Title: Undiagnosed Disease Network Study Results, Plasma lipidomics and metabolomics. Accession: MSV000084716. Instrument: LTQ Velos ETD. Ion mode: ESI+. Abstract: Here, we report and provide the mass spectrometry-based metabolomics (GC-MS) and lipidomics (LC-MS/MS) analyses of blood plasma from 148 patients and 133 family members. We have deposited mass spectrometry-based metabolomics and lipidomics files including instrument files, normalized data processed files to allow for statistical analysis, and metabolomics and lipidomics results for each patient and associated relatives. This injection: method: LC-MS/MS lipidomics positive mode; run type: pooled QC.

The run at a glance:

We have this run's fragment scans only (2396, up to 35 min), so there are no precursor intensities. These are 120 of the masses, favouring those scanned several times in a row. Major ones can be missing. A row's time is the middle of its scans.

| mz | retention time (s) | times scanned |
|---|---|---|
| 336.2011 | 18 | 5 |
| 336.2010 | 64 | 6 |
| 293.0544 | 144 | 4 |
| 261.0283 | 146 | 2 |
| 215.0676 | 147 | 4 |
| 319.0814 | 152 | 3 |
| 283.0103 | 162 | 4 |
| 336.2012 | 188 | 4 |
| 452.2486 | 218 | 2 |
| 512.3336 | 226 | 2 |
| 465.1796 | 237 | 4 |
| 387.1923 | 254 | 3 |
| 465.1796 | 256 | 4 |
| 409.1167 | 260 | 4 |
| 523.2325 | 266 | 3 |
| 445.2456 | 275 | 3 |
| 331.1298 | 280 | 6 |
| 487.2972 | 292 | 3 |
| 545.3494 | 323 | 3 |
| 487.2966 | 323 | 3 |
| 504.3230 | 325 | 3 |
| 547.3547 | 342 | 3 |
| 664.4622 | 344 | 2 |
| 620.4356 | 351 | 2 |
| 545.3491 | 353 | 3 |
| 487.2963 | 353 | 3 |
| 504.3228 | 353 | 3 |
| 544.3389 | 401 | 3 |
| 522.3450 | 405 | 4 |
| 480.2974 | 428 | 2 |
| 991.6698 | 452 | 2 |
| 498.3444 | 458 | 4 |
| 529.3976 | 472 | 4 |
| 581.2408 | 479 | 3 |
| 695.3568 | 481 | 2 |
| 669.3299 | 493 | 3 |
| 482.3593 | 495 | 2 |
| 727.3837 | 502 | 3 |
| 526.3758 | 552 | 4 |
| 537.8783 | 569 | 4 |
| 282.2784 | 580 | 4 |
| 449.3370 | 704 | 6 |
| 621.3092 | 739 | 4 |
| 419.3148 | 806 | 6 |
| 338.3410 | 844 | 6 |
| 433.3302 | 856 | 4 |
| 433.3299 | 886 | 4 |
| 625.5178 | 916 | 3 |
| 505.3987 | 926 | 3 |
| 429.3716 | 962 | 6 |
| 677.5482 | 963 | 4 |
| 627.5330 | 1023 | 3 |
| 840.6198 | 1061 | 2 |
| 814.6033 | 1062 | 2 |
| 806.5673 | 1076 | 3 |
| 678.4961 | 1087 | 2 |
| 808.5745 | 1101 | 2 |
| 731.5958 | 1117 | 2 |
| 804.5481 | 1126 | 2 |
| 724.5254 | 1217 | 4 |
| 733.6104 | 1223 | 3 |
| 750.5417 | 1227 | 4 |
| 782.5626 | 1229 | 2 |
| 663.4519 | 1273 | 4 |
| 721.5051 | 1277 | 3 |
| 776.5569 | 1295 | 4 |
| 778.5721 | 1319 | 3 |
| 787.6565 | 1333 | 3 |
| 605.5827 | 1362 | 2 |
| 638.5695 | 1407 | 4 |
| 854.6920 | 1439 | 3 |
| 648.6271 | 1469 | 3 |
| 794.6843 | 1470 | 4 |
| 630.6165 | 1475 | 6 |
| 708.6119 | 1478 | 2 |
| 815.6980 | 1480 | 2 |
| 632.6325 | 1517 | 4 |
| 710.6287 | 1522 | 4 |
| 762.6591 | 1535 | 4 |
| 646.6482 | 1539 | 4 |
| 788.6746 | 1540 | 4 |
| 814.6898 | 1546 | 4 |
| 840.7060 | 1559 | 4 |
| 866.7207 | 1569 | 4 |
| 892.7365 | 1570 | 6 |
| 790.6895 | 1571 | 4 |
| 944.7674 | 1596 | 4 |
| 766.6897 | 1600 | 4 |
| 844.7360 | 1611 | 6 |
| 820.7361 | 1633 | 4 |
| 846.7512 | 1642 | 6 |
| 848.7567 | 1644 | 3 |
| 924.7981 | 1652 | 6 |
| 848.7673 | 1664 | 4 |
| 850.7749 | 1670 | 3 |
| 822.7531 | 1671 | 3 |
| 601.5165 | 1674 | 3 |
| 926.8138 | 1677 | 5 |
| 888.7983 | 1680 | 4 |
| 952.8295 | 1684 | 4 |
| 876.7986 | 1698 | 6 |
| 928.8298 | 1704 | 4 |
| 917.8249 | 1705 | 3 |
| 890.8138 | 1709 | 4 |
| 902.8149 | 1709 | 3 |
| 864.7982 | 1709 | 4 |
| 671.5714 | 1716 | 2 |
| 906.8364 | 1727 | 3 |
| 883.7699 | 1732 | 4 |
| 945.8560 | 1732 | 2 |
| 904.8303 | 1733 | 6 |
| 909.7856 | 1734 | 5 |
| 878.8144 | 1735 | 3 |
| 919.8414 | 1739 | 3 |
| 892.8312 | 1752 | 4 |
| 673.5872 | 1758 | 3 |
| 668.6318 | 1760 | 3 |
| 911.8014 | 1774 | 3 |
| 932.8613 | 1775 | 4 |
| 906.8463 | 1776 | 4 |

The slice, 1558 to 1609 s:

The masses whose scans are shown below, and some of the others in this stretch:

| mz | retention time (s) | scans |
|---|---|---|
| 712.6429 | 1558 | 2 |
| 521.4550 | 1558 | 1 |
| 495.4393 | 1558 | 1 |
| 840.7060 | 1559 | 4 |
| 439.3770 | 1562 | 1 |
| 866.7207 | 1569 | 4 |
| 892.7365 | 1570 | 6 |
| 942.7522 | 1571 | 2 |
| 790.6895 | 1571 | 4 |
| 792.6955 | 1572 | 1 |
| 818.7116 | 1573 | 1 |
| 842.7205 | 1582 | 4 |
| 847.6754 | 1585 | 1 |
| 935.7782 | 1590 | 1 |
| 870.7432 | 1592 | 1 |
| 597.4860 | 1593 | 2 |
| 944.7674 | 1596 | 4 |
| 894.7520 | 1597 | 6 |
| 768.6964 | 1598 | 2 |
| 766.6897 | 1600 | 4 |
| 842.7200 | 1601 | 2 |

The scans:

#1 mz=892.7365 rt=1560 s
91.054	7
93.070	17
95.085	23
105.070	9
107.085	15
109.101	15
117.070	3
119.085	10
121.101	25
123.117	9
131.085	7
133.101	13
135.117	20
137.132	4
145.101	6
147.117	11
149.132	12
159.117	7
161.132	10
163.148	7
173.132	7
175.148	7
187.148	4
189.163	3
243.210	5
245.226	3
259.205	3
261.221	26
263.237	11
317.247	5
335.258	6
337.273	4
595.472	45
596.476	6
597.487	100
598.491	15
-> Level 3: TG 54:8 | C57H94O6 | [M+NH4]+.
Peak formulas, by exact mass:
  91.054 C7H7+
  93.070 C7H9+
  95.085 C7H11+
  105.070 C8H9+
  107.085 C8H11+
  109.101 C8H13+
  119.085 C9H11+
  121.101 C9H13+
  123.117 C9H15+
  131.085 C10H11+
  133.101 C10H13+
  135.117 C10H15+
  145.101 C11H13+
  147.117 C11H15+
  149.132 C11H17+
  159.117 C12H15+
  161.132 C12H17+
  163.148 C12H19+
  173.132 C13H17+
  175.148 C13H19+
  187.148 C14H19+
  243.210 C18H27+
  261.221 C18H29O+
  263.237 C18H31O+
  317.247 C21H33O2+
  335.258 C21H35O3+
  337.273 C21H37O3+
  595.472 C39H63O4+
  597.487 C39H65O4+

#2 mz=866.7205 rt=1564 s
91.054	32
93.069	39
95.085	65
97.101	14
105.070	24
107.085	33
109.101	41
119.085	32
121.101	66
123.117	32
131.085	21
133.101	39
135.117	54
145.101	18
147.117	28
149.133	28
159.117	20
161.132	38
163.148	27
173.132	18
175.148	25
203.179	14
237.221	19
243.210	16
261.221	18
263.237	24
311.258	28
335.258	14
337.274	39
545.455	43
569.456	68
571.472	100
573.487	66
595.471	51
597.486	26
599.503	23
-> [M+NH4]+ of TG 52:7, C55H92O6 (rule-based lipid annotation). Only the total of carbons and double bonds is known.
Peak formulas, by exact mass:
  91.054 C7H7+
  93.069 C7H9+
  95.085 C7H11+
  97.101 C7H13+
  105.070 C8H9+
  107.085 C8H11+
  109.101 C8H13+
  119.085 C9H11+
  121.101 C9H13+
  123.117 C9H15+
  131.085 C10H11+
  133.101 C10H13+
  135.117 C10H15+
  145.101 C11H13+
  147.117 C11H15+
  149.133 C11H17+
  159.117 C12H15+
  161.132 C12H17+
  163.148 C12H19+
  173.132 C13H17+
  175.148 C13H19+
  203.179 C15H23+
  237.221 C16H29O+
  243.210 C18H27+
  261.221 C18H29O+
  263.237 C18H31O+
  311.258 C19H35O3+
  335.258 C21H35O3+
  337.274 C21H37O3+
  545.455 C35H61O4+
  569.456 C37H61O4+
  571.472 C37H63O4+
  573.487 C37H65O4+
  595.471 C39H63O4+
  597.486 C39H65O4+
  599.503 C39H67O4+

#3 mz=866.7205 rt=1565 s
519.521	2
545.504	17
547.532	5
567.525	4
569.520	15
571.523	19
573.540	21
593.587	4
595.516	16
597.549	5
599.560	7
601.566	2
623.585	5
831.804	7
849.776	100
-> Composition C55H96NO6+; not identified further. A better scan would help confirm this. Much of the strong signal is not assigned to this ion.

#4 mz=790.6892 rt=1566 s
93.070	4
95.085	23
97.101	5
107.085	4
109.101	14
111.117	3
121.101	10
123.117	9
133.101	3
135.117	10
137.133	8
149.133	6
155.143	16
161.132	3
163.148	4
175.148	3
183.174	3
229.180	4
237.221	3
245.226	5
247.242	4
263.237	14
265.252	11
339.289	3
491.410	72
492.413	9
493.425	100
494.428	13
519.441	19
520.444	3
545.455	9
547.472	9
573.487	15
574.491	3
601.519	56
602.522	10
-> Lipid: TG 46:3 (C49H88O6, [M+NH4]+).
Peak formulas, by exact mass:
  95.085 C7H11+
  97.101 C7H13+
  109.101 C8H13+
  121.101 C9H13+
  123.117 C9H15+
  135.117 C10H15+
  137.133 C10H17+
  149.133 C11H17+
  155.143 C10H19O+
  163.148 C12H19+
  245.226 C18H29+
  263.237 C18H31O+
  265.252 C18H33O+
  491.410 C31H55O4+
  493.425 C31H57O4+
  519.441 C33H59O4+
  545.455 C35H61O4+
  547.472 C35H63O4+
  573.487 C37H65O4+
  601.519 C39H69O4+

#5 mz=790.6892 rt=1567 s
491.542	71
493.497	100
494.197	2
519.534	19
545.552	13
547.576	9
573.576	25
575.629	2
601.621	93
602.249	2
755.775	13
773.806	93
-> Best ion formula, uncertain: C49H92NO6+.

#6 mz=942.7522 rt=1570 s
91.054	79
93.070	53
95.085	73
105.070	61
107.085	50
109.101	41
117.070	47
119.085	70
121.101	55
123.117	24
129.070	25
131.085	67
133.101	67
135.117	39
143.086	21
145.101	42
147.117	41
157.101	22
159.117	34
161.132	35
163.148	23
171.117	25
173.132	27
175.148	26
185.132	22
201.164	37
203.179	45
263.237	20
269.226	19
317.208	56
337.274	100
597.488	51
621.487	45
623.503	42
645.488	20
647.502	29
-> Lipid: TG 58:11 (C61H96O6, [M+NH4]+).
Peak formulas, by exact mass:
  91.054 C7H7+
  93.070 C7H9+
  95.085 C7H11+
  105.070 C8H9+
  107.085 C8H11+
  109.101 C8H13+
  117.070 C9H9+
  119.085 C9H11+
  121.101 C9H13+
  123.117 C9H15+
  129.070 C10H9+
  131.085 C10H11+
  133.101 C10H13+
  135.117 C10H15+
  143.086 C11H11+
  145.101 C11H13+
  147.117 C11H15+
  157.101 C12H13+
  159.117 C12H15+
  161.132 C12H17+
  163.148 C12H19+
  171.117 C13H15+
  173.132 C13H17+
  175.148 C13H19+
  185.132 C14H17+
  201.164 C15H21+
  203.179 C15H23+
  263.237 C18H31O+
  269.226 C20H29+
  337.274 C21H37O3+
  597.488 C39H65O4+
  621.487 C41H65O4+
  623.503 C41H67O4+
  645.488 C43H65O4+
  647.502 C43H67O4+

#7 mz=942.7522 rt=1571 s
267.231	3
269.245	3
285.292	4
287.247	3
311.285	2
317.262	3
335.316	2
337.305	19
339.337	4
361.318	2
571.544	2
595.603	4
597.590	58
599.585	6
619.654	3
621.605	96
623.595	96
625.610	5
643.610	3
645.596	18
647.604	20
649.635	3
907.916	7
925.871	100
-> Best ion formula, uncertain: C61H100NO6+.
Peak formulas, by exact mass:
  623.595 C40H79O4+
  625.610 C40H81O4+
  645.596 C46H77O+

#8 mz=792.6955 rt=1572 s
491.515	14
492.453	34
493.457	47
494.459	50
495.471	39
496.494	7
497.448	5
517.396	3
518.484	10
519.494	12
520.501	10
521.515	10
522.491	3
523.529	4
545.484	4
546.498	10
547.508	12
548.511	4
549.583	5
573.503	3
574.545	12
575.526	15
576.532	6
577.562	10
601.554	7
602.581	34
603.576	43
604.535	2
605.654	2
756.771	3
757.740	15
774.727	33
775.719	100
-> Best ion formula, uncertain: C49H92NO6+. The selected precursor is its M+2 isotope peak.

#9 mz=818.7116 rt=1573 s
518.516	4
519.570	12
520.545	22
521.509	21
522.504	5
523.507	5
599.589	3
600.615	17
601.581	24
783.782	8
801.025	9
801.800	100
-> Best ion formula, uncertain: C51H94NO6+. The selected precursor is its M+2 isotope peak.

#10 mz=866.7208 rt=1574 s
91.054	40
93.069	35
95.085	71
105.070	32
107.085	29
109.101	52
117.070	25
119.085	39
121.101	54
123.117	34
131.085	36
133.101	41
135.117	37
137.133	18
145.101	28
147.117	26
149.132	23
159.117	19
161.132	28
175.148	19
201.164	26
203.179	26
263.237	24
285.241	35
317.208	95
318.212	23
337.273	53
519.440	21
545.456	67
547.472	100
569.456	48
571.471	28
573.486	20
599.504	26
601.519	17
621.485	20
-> triacylglycerol; TG 52:7; C55H92O6; [M+NH4]+.
Peak formulas, by exact mass:
  91.054 C7H7+
  93.069 C7H9+
  95.085 C7H11+
  105.070 C8H9+
  107.085 C8H11+
  109.101 C8H13+
  117.070 C9H9+
  119.085 C9H11+
  121.101 C9H13+
  123.117 C9H15+
  131.085 C10H11+
  133.101 C10H13+
  135.117 C10H15+
  137.133 C10H17+
  145.101 C11H13+
  147.117 C11H15+
  149.132 C11H17+
  159.117 C12H15+
  161.132 C12H17+
  175.148 C13H19+
  201.164 C15H21+
  203.179 C15H23+
  263.237 C18H31O+
  285.241 C17H33O3+
  337.273 C21H37O3+
  519.440 C33H59O4+
  545.456 C35H61O4+
  547.472 C35H63O4+
  569.456 C37H61O4+
  571.471 C37H63O4+
  573.486 C37H65O4+
  599.504 C39H67O4+
  601.519 C39H69O4+
  621.485 C41H65O4+

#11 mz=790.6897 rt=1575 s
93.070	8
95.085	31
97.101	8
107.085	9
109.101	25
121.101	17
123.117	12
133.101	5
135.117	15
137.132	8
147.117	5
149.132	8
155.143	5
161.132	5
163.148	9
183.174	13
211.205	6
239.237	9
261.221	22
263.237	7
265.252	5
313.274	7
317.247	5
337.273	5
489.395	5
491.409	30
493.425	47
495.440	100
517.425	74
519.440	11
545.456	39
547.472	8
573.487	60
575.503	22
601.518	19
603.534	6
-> Lipid: TG 46:3 (C49H88O6, [M+NH4]+).
Peak formulas, by exact mass:
  93.070 C7H9+
  95.085 C7H11+
  97.101 C7H13+
  107.085 C8H11+
  109.101 C8H13+
  121.101 C9H13+
  123.117 C9H15+
  133.101 C10H13+
  135.117 C10H15+
  137.132 C10H17+
  147.117 C11H15+
  149.132 C11H17+
  155.143 C10H19O+
  161.132 C12H17+
  163.148 C12H19+
  183.174 C12H23O+
  211.205 C14H27O+
  239.237 C16H31O+
  261.221 C18H29O+
  263.237 C18H31O+
  265.252 C18H33O+
  313.274 C19H37O3+
  317.247 C21H33O2+
  337.273 C21H37O3+
  489.395 C31H53O4+
  491.409 C31H55O4+
  493.425 C31H57O4+
  495.440 C31H59O4+
  517.425 C33H57O4+
  519.440 C33H59O4+
  545.456 C35H61O4+
  547.472 C35H63O4+
  573.487 C37H65O4+
  575.503 C37H67O4+
  601.518 C39H69O4+
  603.534 C39H71O4+

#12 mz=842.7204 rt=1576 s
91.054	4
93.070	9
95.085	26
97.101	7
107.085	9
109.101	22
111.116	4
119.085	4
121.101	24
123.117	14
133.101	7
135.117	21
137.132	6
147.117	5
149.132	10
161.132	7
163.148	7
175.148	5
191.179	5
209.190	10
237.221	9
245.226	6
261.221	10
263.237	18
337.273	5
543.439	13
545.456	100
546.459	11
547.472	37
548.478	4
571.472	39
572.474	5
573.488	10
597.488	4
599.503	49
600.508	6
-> triacylglycerol; TG 50:5; C53H92O6; [M+NH4]+.
Peak formulas, by exact mass:
  93.070 C7H9+
  95.085 C7H11+
  97.101 C7H13+
  107.085 C8H11+
  109.101 C8H13+
  111.116 C8H15+
  119.085 C9H11+
  121.101 C9H13+
  123.117 C9H15+
  133.101 C10H13+
  135.117 C10H15+
  137.132 C10H17+
  147.117 C11H15+
  149.132 C11H17+
  161.132 C12H17+
  163.148 C12H19+
  175.148 C13H19+
  191.179 C14H23+
  209.190 C14H25O+
  237.221 C16H29O+
  245.226 C18H29+
  261.221 C18H29O+
  263.237 C18H31O+
  337.273 C21H37O3+
  543.439 C35H59O4+
  545.456 C35H61O4+
  547.472 C35H63O4+
  571.472 C37H63O4+
  573.488 C37H65O4+
  599.503 C39H67O4+

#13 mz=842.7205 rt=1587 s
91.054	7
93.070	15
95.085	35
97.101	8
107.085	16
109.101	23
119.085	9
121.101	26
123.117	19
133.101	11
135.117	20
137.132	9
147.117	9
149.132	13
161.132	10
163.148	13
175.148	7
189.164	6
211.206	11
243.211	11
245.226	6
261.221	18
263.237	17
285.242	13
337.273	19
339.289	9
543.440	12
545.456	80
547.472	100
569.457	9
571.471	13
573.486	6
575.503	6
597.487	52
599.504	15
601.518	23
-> Lipid: TG 50:5 (C53H92O6, [M+NH4]+).
Peak formulas, by exact mass:
  91.054 C7H7+
  93.070 C7H9+
  95.085 C7H11+
  97.101 C7H13+
  107.085 C8H11+
  109.101 C8H13+
  119.085 C9H11+
  121.101 C9H13+
  123.117 C9H15+
  133.101 C10H13+
  135.117 C10H15+
  137.132 C10H17+
  147.117 C11H15+
  149.132 C11H17+
  161.132 C12H17+
  163.148 C12H19+
  175.148 C13H19+
  189.164 C14H21+
  211.206 C14H27O+
  243.211 C18H27+
  245.226 C18H29+
  261.221 C18H29O+
  263.237 C18H31O+
  285.242 C17H33O3+
  337.273 C21H37O3+
  339.289 C21H39O3+
  543.440 C35H59O4+
  545.456 C35H61O4+
  547.472 C35H63O4+
  569.457 C37H61O4+
  571.471 C37H63O4+
  573.486 C37H65O4+
  575.503 C37H67O4+
  597.487 C39H65O4+
  599.504 C39H67O4+
  601.518 C39H69O4+

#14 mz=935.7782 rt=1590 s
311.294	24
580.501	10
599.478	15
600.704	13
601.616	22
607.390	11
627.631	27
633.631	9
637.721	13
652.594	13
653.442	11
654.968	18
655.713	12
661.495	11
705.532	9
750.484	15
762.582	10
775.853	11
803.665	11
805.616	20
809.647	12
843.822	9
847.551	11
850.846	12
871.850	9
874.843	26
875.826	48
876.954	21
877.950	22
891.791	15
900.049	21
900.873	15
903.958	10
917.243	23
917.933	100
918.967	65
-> Best ion formula, uncertain: C59H103N2O6+. This ion alone may not settle the call.

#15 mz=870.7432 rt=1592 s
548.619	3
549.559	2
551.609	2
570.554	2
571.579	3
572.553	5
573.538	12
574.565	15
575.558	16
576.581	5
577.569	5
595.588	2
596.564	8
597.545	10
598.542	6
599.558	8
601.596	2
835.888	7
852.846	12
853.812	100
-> Best ion formula, uncertain: C55H98NO6+. The selected precursor is its M+2 isotope peak.

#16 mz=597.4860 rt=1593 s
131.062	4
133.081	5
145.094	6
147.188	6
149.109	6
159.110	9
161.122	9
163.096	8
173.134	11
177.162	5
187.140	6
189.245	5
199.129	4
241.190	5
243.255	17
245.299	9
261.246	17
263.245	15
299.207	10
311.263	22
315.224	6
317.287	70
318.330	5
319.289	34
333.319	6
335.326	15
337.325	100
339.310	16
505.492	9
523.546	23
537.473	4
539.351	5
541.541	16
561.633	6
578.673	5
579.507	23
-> Best ion formula, uncertain: C39H65O4+. A better scan would help confirm this.

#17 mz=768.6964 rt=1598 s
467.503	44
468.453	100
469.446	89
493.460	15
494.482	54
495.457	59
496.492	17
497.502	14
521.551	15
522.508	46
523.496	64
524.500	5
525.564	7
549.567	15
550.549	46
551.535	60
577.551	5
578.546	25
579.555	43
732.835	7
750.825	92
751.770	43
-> Best ion formula, uncertain: C47H92NO6+. The selected precursor is its M+2 isotope peak.

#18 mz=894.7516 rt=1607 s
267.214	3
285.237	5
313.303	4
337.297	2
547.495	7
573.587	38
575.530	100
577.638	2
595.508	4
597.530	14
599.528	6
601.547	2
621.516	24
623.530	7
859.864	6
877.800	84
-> Best ion formula, uncertain: C57H100NO6+.

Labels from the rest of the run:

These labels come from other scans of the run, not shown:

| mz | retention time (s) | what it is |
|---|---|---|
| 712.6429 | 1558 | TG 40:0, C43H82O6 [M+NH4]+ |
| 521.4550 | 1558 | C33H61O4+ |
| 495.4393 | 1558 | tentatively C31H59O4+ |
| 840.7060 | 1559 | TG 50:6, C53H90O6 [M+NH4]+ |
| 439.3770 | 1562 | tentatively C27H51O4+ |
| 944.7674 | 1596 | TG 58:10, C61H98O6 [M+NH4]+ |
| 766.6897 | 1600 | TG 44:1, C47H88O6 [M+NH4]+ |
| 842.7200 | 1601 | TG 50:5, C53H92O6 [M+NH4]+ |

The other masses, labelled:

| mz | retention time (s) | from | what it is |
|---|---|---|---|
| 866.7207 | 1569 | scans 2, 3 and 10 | TG 52:7, C55H92O6 [M+NH4]+ |
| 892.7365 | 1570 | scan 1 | TG 54:8, C57H94O6 [M+NH4]+ |
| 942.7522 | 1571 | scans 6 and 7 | TG 58:11, C61H96O6 [M+NH4]+ |
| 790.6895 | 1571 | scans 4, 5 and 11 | TG 46:3, C49H88O6 [M+NH4]+ |
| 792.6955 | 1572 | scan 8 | perhaps an isotope peak of C49H92NO6+ |
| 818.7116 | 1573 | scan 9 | perhaps an isotope peak of C51H94NO6+ |
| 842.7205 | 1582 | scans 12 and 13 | TG 50:5, C53H92O6 [M+NH4]+ |
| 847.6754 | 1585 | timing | probably [M+Na]+ of the molecule that gives 842.7205 (TG 50:5) |
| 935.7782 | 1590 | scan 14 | tentatively C59H103N2O6+ |
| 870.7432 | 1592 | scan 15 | perhaps an isotope peak of C55H98NO6+ |
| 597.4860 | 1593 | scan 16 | tentatively C39H65O4+ |
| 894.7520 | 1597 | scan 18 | tentatively C57H100NO6+ |
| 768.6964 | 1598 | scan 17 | perhaps an isotope peak of C47H92NO6+ |

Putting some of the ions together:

- At 1582 s, 2 masses probably come from one molecule, TG 50:5 (C53H92O6): 842.7205 [M+NH4]+ and 847.6754 [M+Na]+.